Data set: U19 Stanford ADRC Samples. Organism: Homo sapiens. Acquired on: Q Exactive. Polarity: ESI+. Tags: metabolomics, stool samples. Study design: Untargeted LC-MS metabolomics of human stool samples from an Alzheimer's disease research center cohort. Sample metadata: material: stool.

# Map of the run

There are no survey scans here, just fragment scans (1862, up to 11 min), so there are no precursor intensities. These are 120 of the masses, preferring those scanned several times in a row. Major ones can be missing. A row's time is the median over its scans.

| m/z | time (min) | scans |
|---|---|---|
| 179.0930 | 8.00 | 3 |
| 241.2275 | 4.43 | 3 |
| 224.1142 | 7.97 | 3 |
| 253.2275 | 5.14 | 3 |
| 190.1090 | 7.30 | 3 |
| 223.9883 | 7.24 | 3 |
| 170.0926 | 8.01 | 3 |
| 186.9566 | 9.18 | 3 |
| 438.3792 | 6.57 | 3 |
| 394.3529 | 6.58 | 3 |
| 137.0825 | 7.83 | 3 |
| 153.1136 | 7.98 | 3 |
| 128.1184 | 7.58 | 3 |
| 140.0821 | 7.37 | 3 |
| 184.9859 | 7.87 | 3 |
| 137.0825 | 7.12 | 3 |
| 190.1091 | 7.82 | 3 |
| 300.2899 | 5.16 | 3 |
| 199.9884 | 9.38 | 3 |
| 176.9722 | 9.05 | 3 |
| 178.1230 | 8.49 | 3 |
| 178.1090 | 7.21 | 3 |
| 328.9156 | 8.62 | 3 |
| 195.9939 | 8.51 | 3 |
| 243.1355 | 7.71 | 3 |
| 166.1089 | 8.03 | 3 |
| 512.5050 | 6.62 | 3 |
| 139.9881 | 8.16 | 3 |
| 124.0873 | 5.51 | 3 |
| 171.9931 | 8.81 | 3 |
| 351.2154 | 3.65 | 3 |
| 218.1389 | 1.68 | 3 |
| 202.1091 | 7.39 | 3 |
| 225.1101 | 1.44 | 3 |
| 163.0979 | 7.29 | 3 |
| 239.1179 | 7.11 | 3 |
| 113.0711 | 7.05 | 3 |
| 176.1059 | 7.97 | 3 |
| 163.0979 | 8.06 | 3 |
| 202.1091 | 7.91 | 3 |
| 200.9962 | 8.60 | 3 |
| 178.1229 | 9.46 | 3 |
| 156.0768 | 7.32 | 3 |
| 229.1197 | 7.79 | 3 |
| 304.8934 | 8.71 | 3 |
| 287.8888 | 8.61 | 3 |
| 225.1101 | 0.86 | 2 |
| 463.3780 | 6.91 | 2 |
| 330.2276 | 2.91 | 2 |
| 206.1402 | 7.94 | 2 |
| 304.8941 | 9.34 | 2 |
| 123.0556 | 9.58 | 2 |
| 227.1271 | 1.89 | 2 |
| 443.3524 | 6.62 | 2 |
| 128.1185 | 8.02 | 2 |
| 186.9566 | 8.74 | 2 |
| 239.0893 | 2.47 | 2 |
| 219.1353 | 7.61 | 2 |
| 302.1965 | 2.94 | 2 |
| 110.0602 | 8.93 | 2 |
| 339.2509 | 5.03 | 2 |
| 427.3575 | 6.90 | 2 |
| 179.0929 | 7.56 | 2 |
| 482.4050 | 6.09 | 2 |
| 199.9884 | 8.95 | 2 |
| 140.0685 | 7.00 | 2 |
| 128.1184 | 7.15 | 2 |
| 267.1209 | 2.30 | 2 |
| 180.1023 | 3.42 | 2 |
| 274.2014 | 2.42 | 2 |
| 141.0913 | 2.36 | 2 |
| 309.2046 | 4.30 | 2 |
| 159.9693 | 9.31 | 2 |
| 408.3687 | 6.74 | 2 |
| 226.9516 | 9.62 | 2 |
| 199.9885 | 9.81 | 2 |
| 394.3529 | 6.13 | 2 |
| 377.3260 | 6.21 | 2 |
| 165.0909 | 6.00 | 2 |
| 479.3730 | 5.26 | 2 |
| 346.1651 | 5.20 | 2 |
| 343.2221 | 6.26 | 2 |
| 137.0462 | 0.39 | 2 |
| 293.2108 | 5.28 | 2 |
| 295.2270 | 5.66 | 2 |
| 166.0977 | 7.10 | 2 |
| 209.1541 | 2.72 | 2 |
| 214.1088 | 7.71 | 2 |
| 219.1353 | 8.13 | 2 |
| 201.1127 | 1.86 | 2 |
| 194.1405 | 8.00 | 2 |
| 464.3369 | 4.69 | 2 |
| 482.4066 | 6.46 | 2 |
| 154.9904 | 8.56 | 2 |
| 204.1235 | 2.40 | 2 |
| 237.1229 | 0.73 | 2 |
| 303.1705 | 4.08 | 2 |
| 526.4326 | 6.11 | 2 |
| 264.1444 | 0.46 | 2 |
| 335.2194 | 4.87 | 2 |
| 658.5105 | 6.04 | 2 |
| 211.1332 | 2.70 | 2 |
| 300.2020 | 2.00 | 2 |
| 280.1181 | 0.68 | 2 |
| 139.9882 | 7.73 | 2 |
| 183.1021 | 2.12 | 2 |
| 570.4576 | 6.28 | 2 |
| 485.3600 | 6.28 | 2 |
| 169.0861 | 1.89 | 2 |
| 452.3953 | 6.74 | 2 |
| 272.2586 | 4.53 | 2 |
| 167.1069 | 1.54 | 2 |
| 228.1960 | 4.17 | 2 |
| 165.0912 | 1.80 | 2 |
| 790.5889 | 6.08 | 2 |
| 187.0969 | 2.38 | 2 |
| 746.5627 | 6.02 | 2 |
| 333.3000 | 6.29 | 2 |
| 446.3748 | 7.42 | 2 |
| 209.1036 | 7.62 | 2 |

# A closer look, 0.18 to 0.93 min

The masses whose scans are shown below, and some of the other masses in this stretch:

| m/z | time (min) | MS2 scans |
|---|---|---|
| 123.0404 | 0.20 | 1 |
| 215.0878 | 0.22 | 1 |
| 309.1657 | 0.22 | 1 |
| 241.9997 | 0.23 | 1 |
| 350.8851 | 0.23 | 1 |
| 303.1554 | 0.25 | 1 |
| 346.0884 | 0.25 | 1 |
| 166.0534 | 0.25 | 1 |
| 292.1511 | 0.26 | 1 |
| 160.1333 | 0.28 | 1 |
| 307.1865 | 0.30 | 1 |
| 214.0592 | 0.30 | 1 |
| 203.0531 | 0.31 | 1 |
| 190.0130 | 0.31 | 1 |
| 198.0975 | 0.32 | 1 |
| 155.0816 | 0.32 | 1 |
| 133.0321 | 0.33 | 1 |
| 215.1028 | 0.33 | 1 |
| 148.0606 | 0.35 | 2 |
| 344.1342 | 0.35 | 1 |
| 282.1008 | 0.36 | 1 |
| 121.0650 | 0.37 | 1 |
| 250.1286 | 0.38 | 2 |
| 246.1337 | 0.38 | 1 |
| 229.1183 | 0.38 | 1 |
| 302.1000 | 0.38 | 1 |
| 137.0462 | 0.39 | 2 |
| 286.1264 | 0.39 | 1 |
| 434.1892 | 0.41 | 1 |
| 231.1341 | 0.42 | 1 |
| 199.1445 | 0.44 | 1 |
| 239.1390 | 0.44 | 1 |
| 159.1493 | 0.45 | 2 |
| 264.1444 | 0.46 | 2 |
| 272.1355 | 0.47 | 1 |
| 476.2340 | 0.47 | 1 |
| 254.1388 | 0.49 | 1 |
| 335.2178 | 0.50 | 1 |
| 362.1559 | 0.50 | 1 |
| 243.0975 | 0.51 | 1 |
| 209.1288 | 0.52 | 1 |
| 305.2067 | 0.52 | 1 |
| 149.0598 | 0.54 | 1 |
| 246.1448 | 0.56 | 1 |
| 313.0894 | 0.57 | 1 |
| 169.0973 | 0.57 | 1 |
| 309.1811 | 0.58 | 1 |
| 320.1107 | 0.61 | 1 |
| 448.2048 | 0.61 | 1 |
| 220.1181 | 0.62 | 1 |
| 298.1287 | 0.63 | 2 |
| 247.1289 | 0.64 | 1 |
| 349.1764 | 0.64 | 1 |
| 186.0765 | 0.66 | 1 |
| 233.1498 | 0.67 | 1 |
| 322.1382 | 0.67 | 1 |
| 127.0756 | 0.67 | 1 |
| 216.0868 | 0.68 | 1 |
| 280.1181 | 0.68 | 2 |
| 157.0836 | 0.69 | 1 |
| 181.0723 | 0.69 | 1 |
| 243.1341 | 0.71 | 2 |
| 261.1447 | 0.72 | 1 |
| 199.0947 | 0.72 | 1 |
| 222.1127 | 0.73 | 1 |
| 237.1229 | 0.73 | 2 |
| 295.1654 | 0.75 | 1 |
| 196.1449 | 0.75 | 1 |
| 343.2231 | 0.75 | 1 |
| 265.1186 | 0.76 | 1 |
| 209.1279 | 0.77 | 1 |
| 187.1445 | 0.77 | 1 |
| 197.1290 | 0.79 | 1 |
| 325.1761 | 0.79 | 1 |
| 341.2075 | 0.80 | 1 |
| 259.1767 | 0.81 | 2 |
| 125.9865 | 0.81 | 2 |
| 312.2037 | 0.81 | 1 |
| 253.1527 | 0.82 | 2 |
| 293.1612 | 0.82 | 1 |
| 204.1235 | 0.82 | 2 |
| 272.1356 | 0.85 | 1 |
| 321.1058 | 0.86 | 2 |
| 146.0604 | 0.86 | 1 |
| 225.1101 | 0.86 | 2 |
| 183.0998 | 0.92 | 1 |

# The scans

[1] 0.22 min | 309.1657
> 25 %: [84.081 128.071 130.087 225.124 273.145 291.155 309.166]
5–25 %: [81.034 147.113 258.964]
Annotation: [M+H]+, C12H24N2O7, C(N)(CCCCNCC(=O)C(O)C(O)C(O)CO)C(=O)O, fructosyl-lysine [level 2]. Belongs to Organic acids and derivatives > Carboxylic acids and derivatives.
Assigned peaks:
  m/z 309.166 precursor
  m/z 291.155 C12H23N2O6+ (loss of H2O)
  m/z 273.145 C12H21N2O5+ (loss of 2 H2O)
  m/z 225.124 C11H17N2O3+
  m/z 147.113 C6H15N2O2+
  m/z 130.087 C6H12NO2+
  m/z 128.071 C6H10NO2+
  m/z 84.081 C5H10N+
  m/z 81.034 C5H5O+

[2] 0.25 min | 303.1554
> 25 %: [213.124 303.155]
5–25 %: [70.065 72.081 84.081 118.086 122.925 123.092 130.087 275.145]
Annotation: Ion formula probably C13H23N2O6+. Estimated probability 0.69. Class: Carboxylic acids and derivatives.
Assigned peaks:
  m/z 303.155 precursor
  m/z 213.124 C10H17N2O3+ (loss of C3H6O3)
  m/z 130.087 C6H12NO2+
  m/z 123.092 C7H11N2+
  m/z 118.086 C5H12NO2+
  m/z 84.081 C5H10N+
  m/z 72.081 C4H10N+
  m/z 70.065 C4H8N+

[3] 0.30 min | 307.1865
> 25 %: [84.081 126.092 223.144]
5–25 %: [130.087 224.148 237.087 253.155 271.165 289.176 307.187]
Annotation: Ion C13H27N2O6+, likely [M+H]+ of C13H26N2O6; structure open. Estimated probability 0.96. Class: Organooxygen compounds.
Assigned peaks:
  m/z 307.187 precursor
  m/z 289.176 C13H25N2O5+ (loss of H2O)
  m/z 271.165 C13H23N2O4+ (loss of 2 H2O)
  m/z 253.155 C13H21N2O3+ (loss of 3 H2O)
  m/z 223.144 C12H19N2O2+
  m/z 130.087 C6H12NO2+
  m/z 126.092 C7H12NO+
  m/z 84.081 C5H10N+
Chance of each structure for C13H26N2O6 [M+H]+:
  CC(=O)NCCCCCNCC(=O)C(O)C(O)C(O)CO (in silico), p=0.18
  CC(=O)NCCCCCNCC1(O)OC(CO)C(O)C1O (in silico), p=0.03
  other, p=0.79

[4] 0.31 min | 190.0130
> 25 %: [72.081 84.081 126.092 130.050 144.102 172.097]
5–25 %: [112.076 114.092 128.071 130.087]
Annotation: Formula: undetermined. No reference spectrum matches.

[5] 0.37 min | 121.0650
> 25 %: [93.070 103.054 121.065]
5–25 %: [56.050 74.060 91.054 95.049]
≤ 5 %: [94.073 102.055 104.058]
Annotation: Composition C8H9O+; not identified further. Estimated probability 1.00.
Assigned peaks:
  m/z 121.065 precursor
  m/z 103.054 C8H7+ (loss of H2O)
  m/z 95.049 C6H7O+ (loss of C2H2)
  m/z 93.070 C7H9+ (loss of CO)
  m/z 91.054 C7H7+ (loss of CH2O)

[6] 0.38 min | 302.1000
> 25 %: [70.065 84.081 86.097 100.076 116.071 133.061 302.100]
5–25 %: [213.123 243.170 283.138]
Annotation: Ion C11H21KNO6+, likely [M+K]+ of C11H21NO6; structure open. Estimated probability 0.90. Class: Carboxylic acids and derivatives. Another ion of the same compound would help confirm this.
Assigned peaks:
  m/z 302.100 precursor
  m/z 116.071 C5H10NO2+
  m/z 100.076 C5H10NO+
  m/z 86.097 C5H12N+
  m/z 84.081 C5H10N+
  m/z 70.065 C4H8N+

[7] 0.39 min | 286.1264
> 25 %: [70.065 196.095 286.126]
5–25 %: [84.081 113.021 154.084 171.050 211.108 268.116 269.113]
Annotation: Elutes with scan 6, and together they fit one molecule, C11H21NO6, as [M+K]+ there and [M+Na]+ here. The ion is then C11H21NNaO6+.
Assigned peaks:
  m/z 286.126 precursor
  m/z 268.116 C11H19NNaO5+ (loss of H2O)
  m/z 196.095 C8H15NNaO3+ (loss of C3H6O3)
  m/z 154.084 C6H13NNaO2+
  m/z 113.021 C3H6NaO3+
  m/z 84.081 C5H10N+
  m/z 70.065 C4H8N+

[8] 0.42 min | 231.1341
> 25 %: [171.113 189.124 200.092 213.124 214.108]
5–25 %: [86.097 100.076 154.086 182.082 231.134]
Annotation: Composition C10H19N2O4+; not identified further. Estimated probability 0.98.
Assigned peaks:
  m/z 231.134 precursor
  m/z 214.108 C10H16NO4+ (loss of NH3)
  m/z 213.124 C10H17N2O3+ (loss of H2O)
  m/z 200.092 C9H14NO4+ (loss of CH5N)
  m/z 189.124 C8H17N2O3+ (loss of C2H2O)
  m/z 182.082 C9H12NO3+
  m/z 171.113 C8H15N2O2+ (loss of C2H4O2)
  m/z 154.086 C8H12NO2+ (loss of C2H7NO2)
  m/z 100.076 C5H10NO+
  m/z 86.097 C5H12N+

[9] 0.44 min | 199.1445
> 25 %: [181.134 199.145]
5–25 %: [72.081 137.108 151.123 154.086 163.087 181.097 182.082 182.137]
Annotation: Ion formula probably C10H19N2O2+. Estimated probability 0.74.
Assigned peaks:
  m/z 199.145 precursor
  m/z 181.134 C10H17N2O+ (loss of H2O)
  m/z 154.086 C8H12NO2+ (loss of C2H7N)
  m/z 151.123 C9H15N2+ (loss of CH4O2)
  m/z 137.108 C8H13N2+ (loss of C2H6O2)
  m/z 72.081 C4H10N+

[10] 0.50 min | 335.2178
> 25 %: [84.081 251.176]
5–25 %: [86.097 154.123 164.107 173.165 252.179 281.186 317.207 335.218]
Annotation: Ion C15H31N2O6+, likely [M+H]+ of C15H30N2O6; structure open. Estimated probability 0.97.
Assigned peaks:
  m/z 335.218 precursor
  m/z 317.207 C15H29N2O5+ (loss of H2O)
  m/z 281.186 C15H25N2O3+ (loss of 3 H2O)
  m/z 251.176 C14H23N2O2+
  m/z 173.165 C9H21N2O+
  m/z 164.107 C10H14NO+
  m/z 154.123 C9H16NO+
  m/z 86.097 C5H12N+
  m/z 84.081 C5H10N+
Chance of each structure for C15H30N2O6 [M+H]+:
  CCCC(=O)NCCCCCNCC(=O)C(O)C(O)C(O)CO (in silico), p=0.11
  other, p=0.89

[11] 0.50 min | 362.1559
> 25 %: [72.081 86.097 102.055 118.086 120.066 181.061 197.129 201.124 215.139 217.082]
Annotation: Ion C14H24N3O8+, likely [M+H]+ of C14H23N3O8; structure open. Estimated probability 0.97.
Assigned peaks:
  m/z 217.082 C8H13N2O5+
  m/z 215.139 C10H19N2O3+
  m/z 201.124 C9H17N2O3+
  m/z 197.129 C10H17N2O2+
  m/z 181.061 C8H9N2O3+
  m/z 120.066 C4H10NO3+
  m/z 118.086 C5H12NO2+
  m/z 102.055 C4H8NO2+
  m/z 86.097 C5H12N+
  m/z 72.081 C4H10N+

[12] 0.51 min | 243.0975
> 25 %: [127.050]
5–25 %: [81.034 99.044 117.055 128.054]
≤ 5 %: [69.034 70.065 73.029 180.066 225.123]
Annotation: Putatively Thymidine (C10H14N2O5, [M+H]+): Cc1cn(C2CC(O)C(CO)O2)c(=O)[nH]c1=O. Belongs to Pyrimidine nucleosides.
Assigned peaks:
  m/z 127.050 C5H7N2O2+
  m/z 117.055 C5H9O3+
  m/z 99.044 C5H7O2+
  m/z 81.034 C5H5O+
  m/z 73.029 C3H5O2+
  m/z 69.034 C4H5O+

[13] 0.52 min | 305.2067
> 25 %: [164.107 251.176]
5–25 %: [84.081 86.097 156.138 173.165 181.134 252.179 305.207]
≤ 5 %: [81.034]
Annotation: Precursor loses 3 H2O to 251.176. Candidate ion formulas, none certain: C14H29N2O5+ 0.80. If right, neutral C14H28N2O5, [M+H]+. Assuming C14H29N2O5+: peaks explained: 251.176 C14H23N2O2+, 173.165 C9H21N2O+, 164.107 C10H14NO+, 156.138 C9H18NO+, 86.097 C5H12N+, 84.081 C5H10N+, 81.034 C5H5O+. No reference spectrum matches.

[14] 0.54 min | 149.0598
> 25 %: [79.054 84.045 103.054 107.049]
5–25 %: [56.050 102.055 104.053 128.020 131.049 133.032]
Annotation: Ion C9H9O2+, likely [M+H]+ of C9H8O2; structure open. Estimated probability 0.99.
Assigned peaks:
  m/z 131.049 C9H7O+ (loss of H2O)
  m/z 107.049 C7H7O+ (loss of C2H2O)
  m/z 103.054 C8H7+ (loss of CH2O2)
  m/z 79.054 C6H7+ (loss of C3H2O2)

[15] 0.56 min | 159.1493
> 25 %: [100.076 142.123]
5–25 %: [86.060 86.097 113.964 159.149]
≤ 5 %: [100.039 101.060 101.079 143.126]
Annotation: Ion C8H19N2O+, likely [M+H]+ of C8H18N2O; structure open. Estimated probability 0.90.
Assigned peaks:
  m/z 159.149 precursor
  m/z 142.123 C8H16NO+ (loss of NH3)
  m/z 100.076 C5H10NO+ (loss of C3H9N)
  m/z 86.097 C5H12N+ (loss of C3H7NO)
  m/z 86.060 C4H8NO+ (loss of C4H11N)

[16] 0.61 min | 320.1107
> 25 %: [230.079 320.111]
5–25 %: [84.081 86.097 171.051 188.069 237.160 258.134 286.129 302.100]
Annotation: Ion C14H19NNaO6+, likely [M+Na]+ of C14H19NO6; structure open. Estimated probability 0.97. Class: Carboxylic acids and derivatives.
Assigned peaks:
  m/z 320.111 precursor
  m/z 302.100 C14H17NNaO5+ (loss of H2O)
  m/z 230.079 C11H13NNaO3+ (loss of C3H6O3)
  m/z 188.069 C9H11NNaO2+
  m/z 86.097 C5H12N+
  m/z 84.081 C5H10N+

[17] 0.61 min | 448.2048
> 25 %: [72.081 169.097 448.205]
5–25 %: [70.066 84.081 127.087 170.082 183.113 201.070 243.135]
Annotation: Fragments with one fitting formula: 170.082 C8H12NO3+, 169.097 C8H13N2O2+, 127.087 C6H11N2O+, 84.081 C5H10N+, 72.081 C4H10N+, 70.066 C4H8N+. Commonly read as 84.081 (lysine or pipecolate immonium), 70.066 (proline immonium), though other structures fit. Formula: undetermined. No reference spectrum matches.

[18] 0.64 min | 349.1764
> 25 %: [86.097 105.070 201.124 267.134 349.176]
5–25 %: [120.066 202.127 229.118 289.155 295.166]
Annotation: Ion C18H25N2O5+, likely [M+H]+ of C18H24N2O5; structure open. Estimated probability 0.74.
Assigned peaks:
  m/z 349.176 precursor
  m/z 295.166 C15H23N2O4+ (loss of C3H2O)
  m/z 289.155 C16H21N2O3+ (loss of C2H4O2)
  m/z 267.134 C13H19N2O4+ (loss of C5H6O)
  m/z 229.118 C10H17N2O4+
  m/z 201.124 C9H17N2O3+
  m/z 120.066 C4H10NO3+
  m/z 105.070 C8H9+
  m/z 86.097 C5H12N+

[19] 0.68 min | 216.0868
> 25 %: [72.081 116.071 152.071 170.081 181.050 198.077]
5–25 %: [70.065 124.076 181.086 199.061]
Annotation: Ion C9H14NO5+, likely [M+H]+ of C9H13NO5; structure open. Estimated probability 0.94.
Assigned peaks:
  m/z 199.061 C9H11O5+ (loss of NH3)
  m/z 198.077 C9H12NO4+ (loss of H2O)
  m/z 181.050 C9H9O4+ (loss of H2O + NH3)
  m/z 170.081 C8H12NO3+ (loss of CH2O2)
  m/z 152.071 C8H10NO2+ (loss of CH2O2 + H2O)
  m/z 124.076 C7H10NO+ (loss of C2H4O4)
  m/z 116.071 C5H10NO2+
  m/z 72.081 C4H10N+
  m/z 70.065 C4H8N+

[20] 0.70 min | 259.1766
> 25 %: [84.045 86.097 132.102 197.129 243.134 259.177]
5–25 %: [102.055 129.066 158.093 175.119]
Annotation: Ion C11H23N4O3+, likely [M+H]+ of C11H22N4O3; structure open. Estimated probability 0.90. Class: Carboxylic acids and derivatives.
Assigned peaks:
  m/z 259.177 precursor
  m/z 197.129 C10H17N2O2+ (loss of CH6N2O)
  m/z 175.119 C6H15N4O2+ (loss of C5H8O)
  m/z 158.093 C6H12N3O2+
  m/z 132.102 C6H14NO2+
  m/z 129.066 C5H9N2O2+
  m/z 102.055 C4H8NO2+
  m/z 86.097 C5H12N+
  m/z 84.045 C4H6NO+

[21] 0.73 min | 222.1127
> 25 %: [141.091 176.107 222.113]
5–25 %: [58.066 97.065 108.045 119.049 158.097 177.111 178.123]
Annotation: Ion C12H16NO3+, likely [M+H]+ of C12H15NO3; structure open. Estimated probability 0.92.
Assigned peaks:
  m/z 222.113 precursor
  m/z 178.123 C11H16NO+ (loss of CO2)
  m/z 176.107 C11H14NO+ (loss of CH2O2)
  m/z 158.097 C11H12N+ (loss of CH2O2 + H2O)
  m/z 141.091 C8H13O2+ (loss of C4H3NO)
  m/z 119.049 C8H7O+
  m/z 108.045 C6H6NO+
  m/z 97.065 C6H9O+
  m/z 58.066 C3H8N+
Chance of each structure for C12H15NO3 [M+H]+:
  2-(2-oxopropylamino)-3-phenylpropanoic acid, CC(=O)CNC(Cc1ccccc1)C(=O)O, p=0.10
  2-(cyclopropylamino)-3-(4-hydroxyphenyl)propanoic acid, O=C(O)C(Cc1ccc(O)cc1)NC1CC1, p=0.05
  other, p=0.85

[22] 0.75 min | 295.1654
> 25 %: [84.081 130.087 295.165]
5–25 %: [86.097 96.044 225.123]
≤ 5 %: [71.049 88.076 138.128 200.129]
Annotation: Composition C15H23N2O4+; not identified further. Estimated probability 0.92. Class: Carboxylic acids and derivatives.
Assigned peaks:
  m/z 295.165 precursor
  m/z 225.123 C11H17N2O3+ (loss of C4H6O)
  m/z 200.129 C10H18NO3+ (loss of C5H5NO)
  m/z 138.128 C9H16N+
  m/z 130.087 C6H12NO2+
  m/z 96.044 C5H6NO+
  m/z 88.076 C4H10NO+
  m/z 86.097 C5H12N+
  m/z 84.081 C5H10N+
  m/z 71.049 C4H7O+

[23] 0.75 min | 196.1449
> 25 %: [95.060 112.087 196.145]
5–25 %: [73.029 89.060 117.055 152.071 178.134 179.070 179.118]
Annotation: Ion C10H18N3O+, likely [M+H]+ of C10H17N3O; structure open. Estimated probability 0.95. Class: Fatty Acyls.
Assigned peaks:
  m/z 196.145 precursor
  m/z 179.118 C10H15N2O+ (loss of NH3)
  m/z 178.134 C10H16N3+ (loss of H2O)
  m/z 112.087 C5H10N3+ (loss of C5H8O)
  m/z 95.060 C5H7N2+

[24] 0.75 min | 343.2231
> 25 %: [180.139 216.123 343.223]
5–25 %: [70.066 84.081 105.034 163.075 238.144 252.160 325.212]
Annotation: Ion C17H31N2O5+, likely [M+H]+ of C17H30N2O5; structure open. Estimated probability 0.95.
Assigned peaks:
  m/z 343.223 precursor
  m/z 325.212 C17H29N2O4+ (loss of H2O)
  m/z 252.160 C14H22NO3+ (loss of C3H9NO2)
  m/z 238.144 C13H20NO3+
  m/z 216.123 C10H18NO4+
  m/z 180.139 C11H18NO+
  m/z 163.075 C10H11O2+
  m/z 105.034 C7H5O+
  m/z 84.081 C5H10N+
  m/z 70.066 C4H8N+

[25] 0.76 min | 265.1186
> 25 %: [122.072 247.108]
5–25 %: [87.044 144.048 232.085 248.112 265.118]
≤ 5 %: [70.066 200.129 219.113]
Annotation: Ion C13H17N2O4+, likely [M+H]+ of C13H16N2O4; structure open. Estimated probability 0.75.
Assigned peaks:
  m/z 265.118 precursor
  m/z 247.108 C13H15N2O3+ (loss of H2O)
  m/z 232.085 C12H12N2O3+•
  m/z 219.113 C12H15N2O2+ (loss of CH2O2)
  m/z 87.044 C4H7O2+
Chance of each structure for C13H16N2O4 [M+H]+:
  COc1cc2c(cc1O)NC(O)C1CCCN1C2=O, p=0.19
  Cc1c(CO)c2c(n1C)C(=O)C=C(NCCO)C2=O, p=0.05
  other, p=0.76

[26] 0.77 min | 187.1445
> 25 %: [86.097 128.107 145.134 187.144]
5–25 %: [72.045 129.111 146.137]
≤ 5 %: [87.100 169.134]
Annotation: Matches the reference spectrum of N-(5-acetamidopentyl)acetamide. Formula C9H18N2O2, ion [M+H]+, structure CC(=O)NCCCCCNC(C)=O. Regioisomers cannot be ruled out by MS2. Belongs to Organic acids and derivatives / Carboxylic acids and derivatives.
Assigned peaks:
  m/z 187.144 precursor
  m/z 169.134 C9H17N2O+ (loss of H2O)
  m/z 145.134 C7H17N2O+ (loss of C2H2O)
  m/z 128.107 C7H14NO+ (loss of C2H5NO)
  m/z 86.097 C5H12N+
  m/z 72.045 C3H6NO+

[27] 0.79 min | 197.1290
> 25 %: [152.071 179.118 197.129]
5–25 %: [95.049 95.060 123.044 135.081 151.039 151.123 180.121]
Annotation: Ion formula probably C10H17N2O2+. Estimated probability 0.86.
Assigned peaks:
  m/z 197.129 precursor
  m/z 179.118 C10H15N2O+ (loss of H2O)
  m/z 152.071 C8H10NO2+ (loss of C2H7N)
  m/z 151.123 C9H15N2+ (loss of CH2O2)
  m/z 135.081 C9H11O+ (loss of CH6N2O)
  m/z 123.044 C7H7O2+ (loss of C3H10N2)
  m/z 95.060 C5H7N2+
  m/z 95.049 C6H7O+

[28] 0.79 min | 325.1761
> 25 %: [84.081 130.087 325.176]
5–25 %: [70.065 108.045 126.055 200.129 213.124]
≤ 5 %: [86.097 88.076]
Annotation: Ion formula probably C16H25N2O5+. Estimated probability 0.86.
Assigned peaks:
  m/z 325.176 precursor
  m/z 213.124 C10H17N2O3+
  m/z 200.129 C10H18NO3+
  m/z 130.087 C6H12NO2+
  m/z 126.055 C6H8NO2+
  m/z 108.045 C6H6NO+
  m/z 88.076 C4H10NO+
  m/z 86.097 C5H12N+
  m/z 84.081 C5H10N+
  m/z 70.065 C4H8N+

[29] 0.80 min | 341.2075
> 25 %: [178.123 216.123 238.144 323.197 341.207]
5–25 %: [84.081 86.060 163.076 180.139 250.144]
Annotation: Ion C17H29N2O5+, likely [M+H]+ of C17H28N2O5; structure open. Estimated probability 0.91.
Assigned peaks:
  m/z 341.207 precursor
  m/z 323.197 C17H27N2O4+ (loss of H2O)
  m/z 250.144 C14H20NO3+ (loss of C3H9NO2)
  m/z 238.144 C13H20NO3+
  m/z 216.123 C10H18NO4+
  m/z 180.139 C11H18NO+
  m/z 178.123 C11H16NO+
  m/z 163.076 C10H11O2+
  m/z 86.060 C4H8NO+
  m/z 84.081 C5H10N+

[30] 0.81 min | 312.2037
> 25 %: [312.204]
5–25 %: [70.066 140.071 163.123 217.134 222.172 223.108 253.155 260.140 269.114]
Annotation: Fragments with one fitting formula: 163.123 C10H15N2+, 70.066 C4H8N+. Commonly read as 70.066 (proline immonium), though other structures fit. Formula: undetermined. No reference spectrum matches.

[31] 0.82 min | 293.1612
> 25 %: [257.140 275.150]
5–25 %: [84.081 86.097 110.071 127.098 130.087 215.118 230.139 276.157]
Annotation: Formula only (level 4): C14H20N4O3, [M+H]+.
Assigned peaks:
  m/z 275.150 C14H19N4O2+ (loss of H2O)
  m/z 257.140 C14H17N4O+ (loss of 2 H2O)
  m/z 215.118 C13H15N2O+ (loss of CH6N2O2)
  m/z 130.087 C6H12NO2+
  m/z 127.098 C5H11N4+
  m/z 110.071 C5H8N3+
  m/z 86.097 C5H12N+
  m/z 84.081 C5H10N+

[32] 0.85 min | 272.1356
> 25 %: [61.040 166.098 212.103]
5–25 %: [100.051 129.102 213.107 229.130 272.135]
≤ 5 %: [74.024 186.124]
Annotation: Ion C10H18N5O4+, likely [M+H]+ of C10H17N5O4; structure open. Estimated probability 0.86. Class: Carboxylic acids and derivatives.
Assigned peaks:
  m/z 272.135 precursor
  m/z 229.130 C9H17N4O3+ (loss of HNCO)
  m/z 212.103 C9H14N3O3+ (loss of CH4N2O)
  m/z 186.124 C8H16N3O2+ (loss of C2H2N2O2)
  m/z 166.098 C8H12N3O+
  m/z 129.102 C6H13N2O+
  m/z 100.051 C3H6N3O+
  m/z 74.024 C2H4NO2+

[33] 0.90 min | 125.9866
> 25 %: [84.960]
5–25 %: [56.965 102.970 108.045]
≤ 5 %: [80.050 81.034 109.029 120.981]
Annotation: Likely calcium adduct ion: CaC3H4NO2+. Estimated probability 0.65.

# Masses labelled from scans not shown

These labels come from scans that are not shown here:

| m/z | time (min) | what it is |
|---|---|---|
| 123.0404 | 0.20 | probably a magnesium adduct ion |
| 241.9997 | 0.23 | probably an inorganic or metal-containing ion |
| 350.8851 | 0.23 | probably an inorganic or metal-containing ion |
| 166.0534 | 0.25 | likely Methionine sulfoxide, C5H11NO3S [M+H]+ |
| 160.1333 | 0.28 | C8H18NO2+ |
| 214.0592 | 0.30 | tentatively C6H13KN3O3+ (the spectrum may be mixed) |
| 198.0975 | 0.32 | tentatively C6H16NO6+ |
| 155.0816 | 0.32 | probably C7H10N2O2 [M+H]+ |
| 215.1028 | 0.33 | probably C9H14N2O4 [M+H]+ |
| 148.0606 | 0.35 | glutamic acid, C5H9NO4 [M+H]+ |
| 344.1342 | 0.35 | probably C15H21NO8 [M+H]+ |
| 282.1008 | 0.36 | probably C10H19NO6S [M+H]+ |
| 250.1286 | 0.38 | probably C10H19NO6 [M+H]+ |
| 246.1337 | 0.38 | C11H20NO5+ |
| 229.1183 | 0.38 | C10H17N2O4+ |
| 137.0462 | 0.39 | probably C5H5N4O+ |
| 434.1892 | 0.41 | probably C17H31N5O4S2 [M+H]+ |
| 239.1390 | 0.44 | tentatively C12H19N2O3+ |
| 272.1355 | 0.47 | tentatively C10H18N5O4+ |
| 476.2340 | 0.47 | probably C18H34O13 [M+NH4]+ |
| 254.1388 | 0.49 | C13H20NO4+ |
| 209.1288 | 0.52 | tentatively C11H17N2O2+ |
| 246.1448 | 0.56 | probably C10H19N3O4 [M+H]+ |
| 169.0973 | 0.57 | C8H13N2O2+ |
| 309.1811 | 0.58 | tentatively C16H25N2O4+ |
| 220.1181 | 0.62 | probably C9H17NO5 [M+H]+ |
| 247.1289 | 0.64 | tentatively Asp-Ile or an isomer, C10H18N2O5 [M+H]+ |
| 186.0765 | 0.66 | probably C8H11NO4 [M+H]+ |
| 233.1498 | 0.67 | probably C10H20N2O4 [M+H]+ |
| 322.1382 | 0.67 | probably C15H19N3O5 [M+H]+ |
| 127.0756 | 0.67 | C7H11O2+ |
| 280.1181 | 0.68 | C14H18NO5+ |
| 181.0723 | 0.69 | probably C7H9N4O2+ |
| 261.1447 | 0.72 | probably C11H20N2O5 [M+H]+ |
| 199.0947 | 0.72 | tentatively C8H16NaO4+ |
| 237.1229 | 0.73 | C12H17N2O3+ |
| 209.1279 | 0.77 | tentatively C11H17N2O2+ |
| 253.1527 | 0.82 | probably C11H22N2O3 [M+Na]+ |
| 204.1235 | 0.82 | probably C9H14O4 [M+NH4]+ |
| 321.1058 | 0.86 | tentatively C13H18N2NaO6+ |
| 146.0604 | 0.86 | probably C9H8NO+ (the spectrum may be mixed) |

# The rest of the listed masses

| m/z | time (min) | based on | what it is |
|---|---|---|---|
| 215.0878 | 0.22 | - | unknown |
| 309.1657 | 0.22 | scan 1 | putatively fructosyl-lysine, C12H24N2O7 [M+H]+ |
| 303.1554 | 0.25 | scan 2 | tentatively C13H23N2O6+ |
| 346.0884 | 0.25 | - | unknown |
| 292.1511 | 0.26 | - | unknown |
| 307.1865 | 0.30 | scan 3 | probably C13H26N2O6 [M+H]+ |
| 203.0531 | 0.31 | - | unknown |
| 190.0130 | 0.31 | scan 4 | unknown |
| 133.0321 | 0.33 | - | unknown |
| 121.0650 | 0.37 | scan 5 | C8H9O+ |
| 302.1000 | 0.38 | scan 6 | probably C11H21NO6 [M+K]+ |
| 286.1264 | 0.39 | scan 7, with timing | probably [M+Na]+ of the molecule that gives 302.1000 (C11H21NO6) |
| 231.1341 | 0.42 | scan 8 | C10H19N2O4+ |
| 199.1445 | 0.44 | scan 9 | tentatively C10H19N2O2+ |
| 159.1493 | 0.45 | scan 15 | probably C8H18N2O [M+H]+ |
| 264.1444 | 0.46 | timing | probably [M+H]+ of the molecule that gives 302.1000 (C11H21NO6) |
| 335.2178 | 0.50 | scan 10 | probably C15H30N2O6 [M+H]+ |
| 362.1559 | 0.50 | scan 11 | probably C14H23N3O8 [M+H]+ |
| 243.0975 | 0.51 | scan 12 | putatively Thymidine, C10H14N2O5 [M+H]+ |
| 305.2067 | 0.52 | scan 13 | unknown |
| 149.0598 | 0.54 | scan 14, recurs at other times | probably C9H8O2 [M+H]+ (perhaps background, or a peak's tail) |
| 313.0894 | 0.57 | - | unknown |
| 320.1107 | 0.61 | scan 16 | probably C14H19NO6 [M+Na]+ |
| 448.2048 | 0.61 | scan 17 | unknown |
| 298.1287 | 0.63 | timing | probably [M+H]+ of the molecule that gives 320.1107 (C14H19NO6) |
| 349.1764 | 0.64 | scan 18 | probably C18H24N2O5 [M+H]+ |
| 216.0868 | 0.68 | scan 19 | probably C9H13NO5 [M+H]+ |
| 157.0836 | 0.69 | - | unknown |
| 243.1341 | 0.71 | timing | probably [M+H-H2O]+ of the molecule that gives 261.1447 (C11H20N2O5) |
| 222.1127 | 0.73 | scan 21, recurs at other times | probably C12H15NO3 [M+H]+ (perhaps background, or a peak's tail) |
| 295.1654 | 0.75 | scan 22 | C15H23N2O4+ |
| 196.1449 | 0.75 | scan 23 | probably C10H17N3O [M+H]+ |
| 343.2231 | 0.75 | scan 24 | probably C17H30N2O5 [M+H]+ |
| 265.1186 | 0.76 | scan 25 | probably C13H16N2O4 [M+H]+ |
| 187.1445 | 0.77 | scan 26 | putatively N-(5-acetamidopentyl)acetamide, C9H18N2O2 [M+H]+ |
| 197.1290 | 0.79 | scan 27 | tentatively C10H17N2O2+ |
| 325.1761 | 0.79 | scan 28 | tentatively C16H25N2O5+ |
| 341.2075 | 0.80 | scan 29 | probably C17H28N2O5 [M+H]+ |
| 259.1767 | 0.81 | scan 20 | probably C11H22N4O3 [M+H]+ |
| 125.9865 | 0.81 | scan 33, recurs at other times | probably a calcium adduct ion (perhaps background, or a peak's tail) |
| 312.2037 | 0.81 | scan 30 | unknown |
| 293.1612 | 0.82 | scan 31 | probably C14H20N4O3 [M+H]+ |
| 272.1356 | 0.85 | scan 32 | probably C10H17N5O4 [M+H]+ |
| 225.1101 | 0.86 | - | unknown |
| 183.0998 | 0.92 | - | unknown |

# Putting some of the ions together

- At 0.38 min, 3 masses probably come from one molecule, C11H21NO6: 302.1000 [M+K]+, 264.1444 [M+H]+ and 286.1264 [M+Na]+.
- At 0.61 min, 2 masses probably come from one molecule, C14H19NO6: 320.1107 [M+Na]+ and 298.1287 [M+H]+.
- At 0.72 min, 2 masses probably come from one molecule, C11H20N2O5: 261.1447 [M+H]+ and 243.1341 [M+H-H2O]+.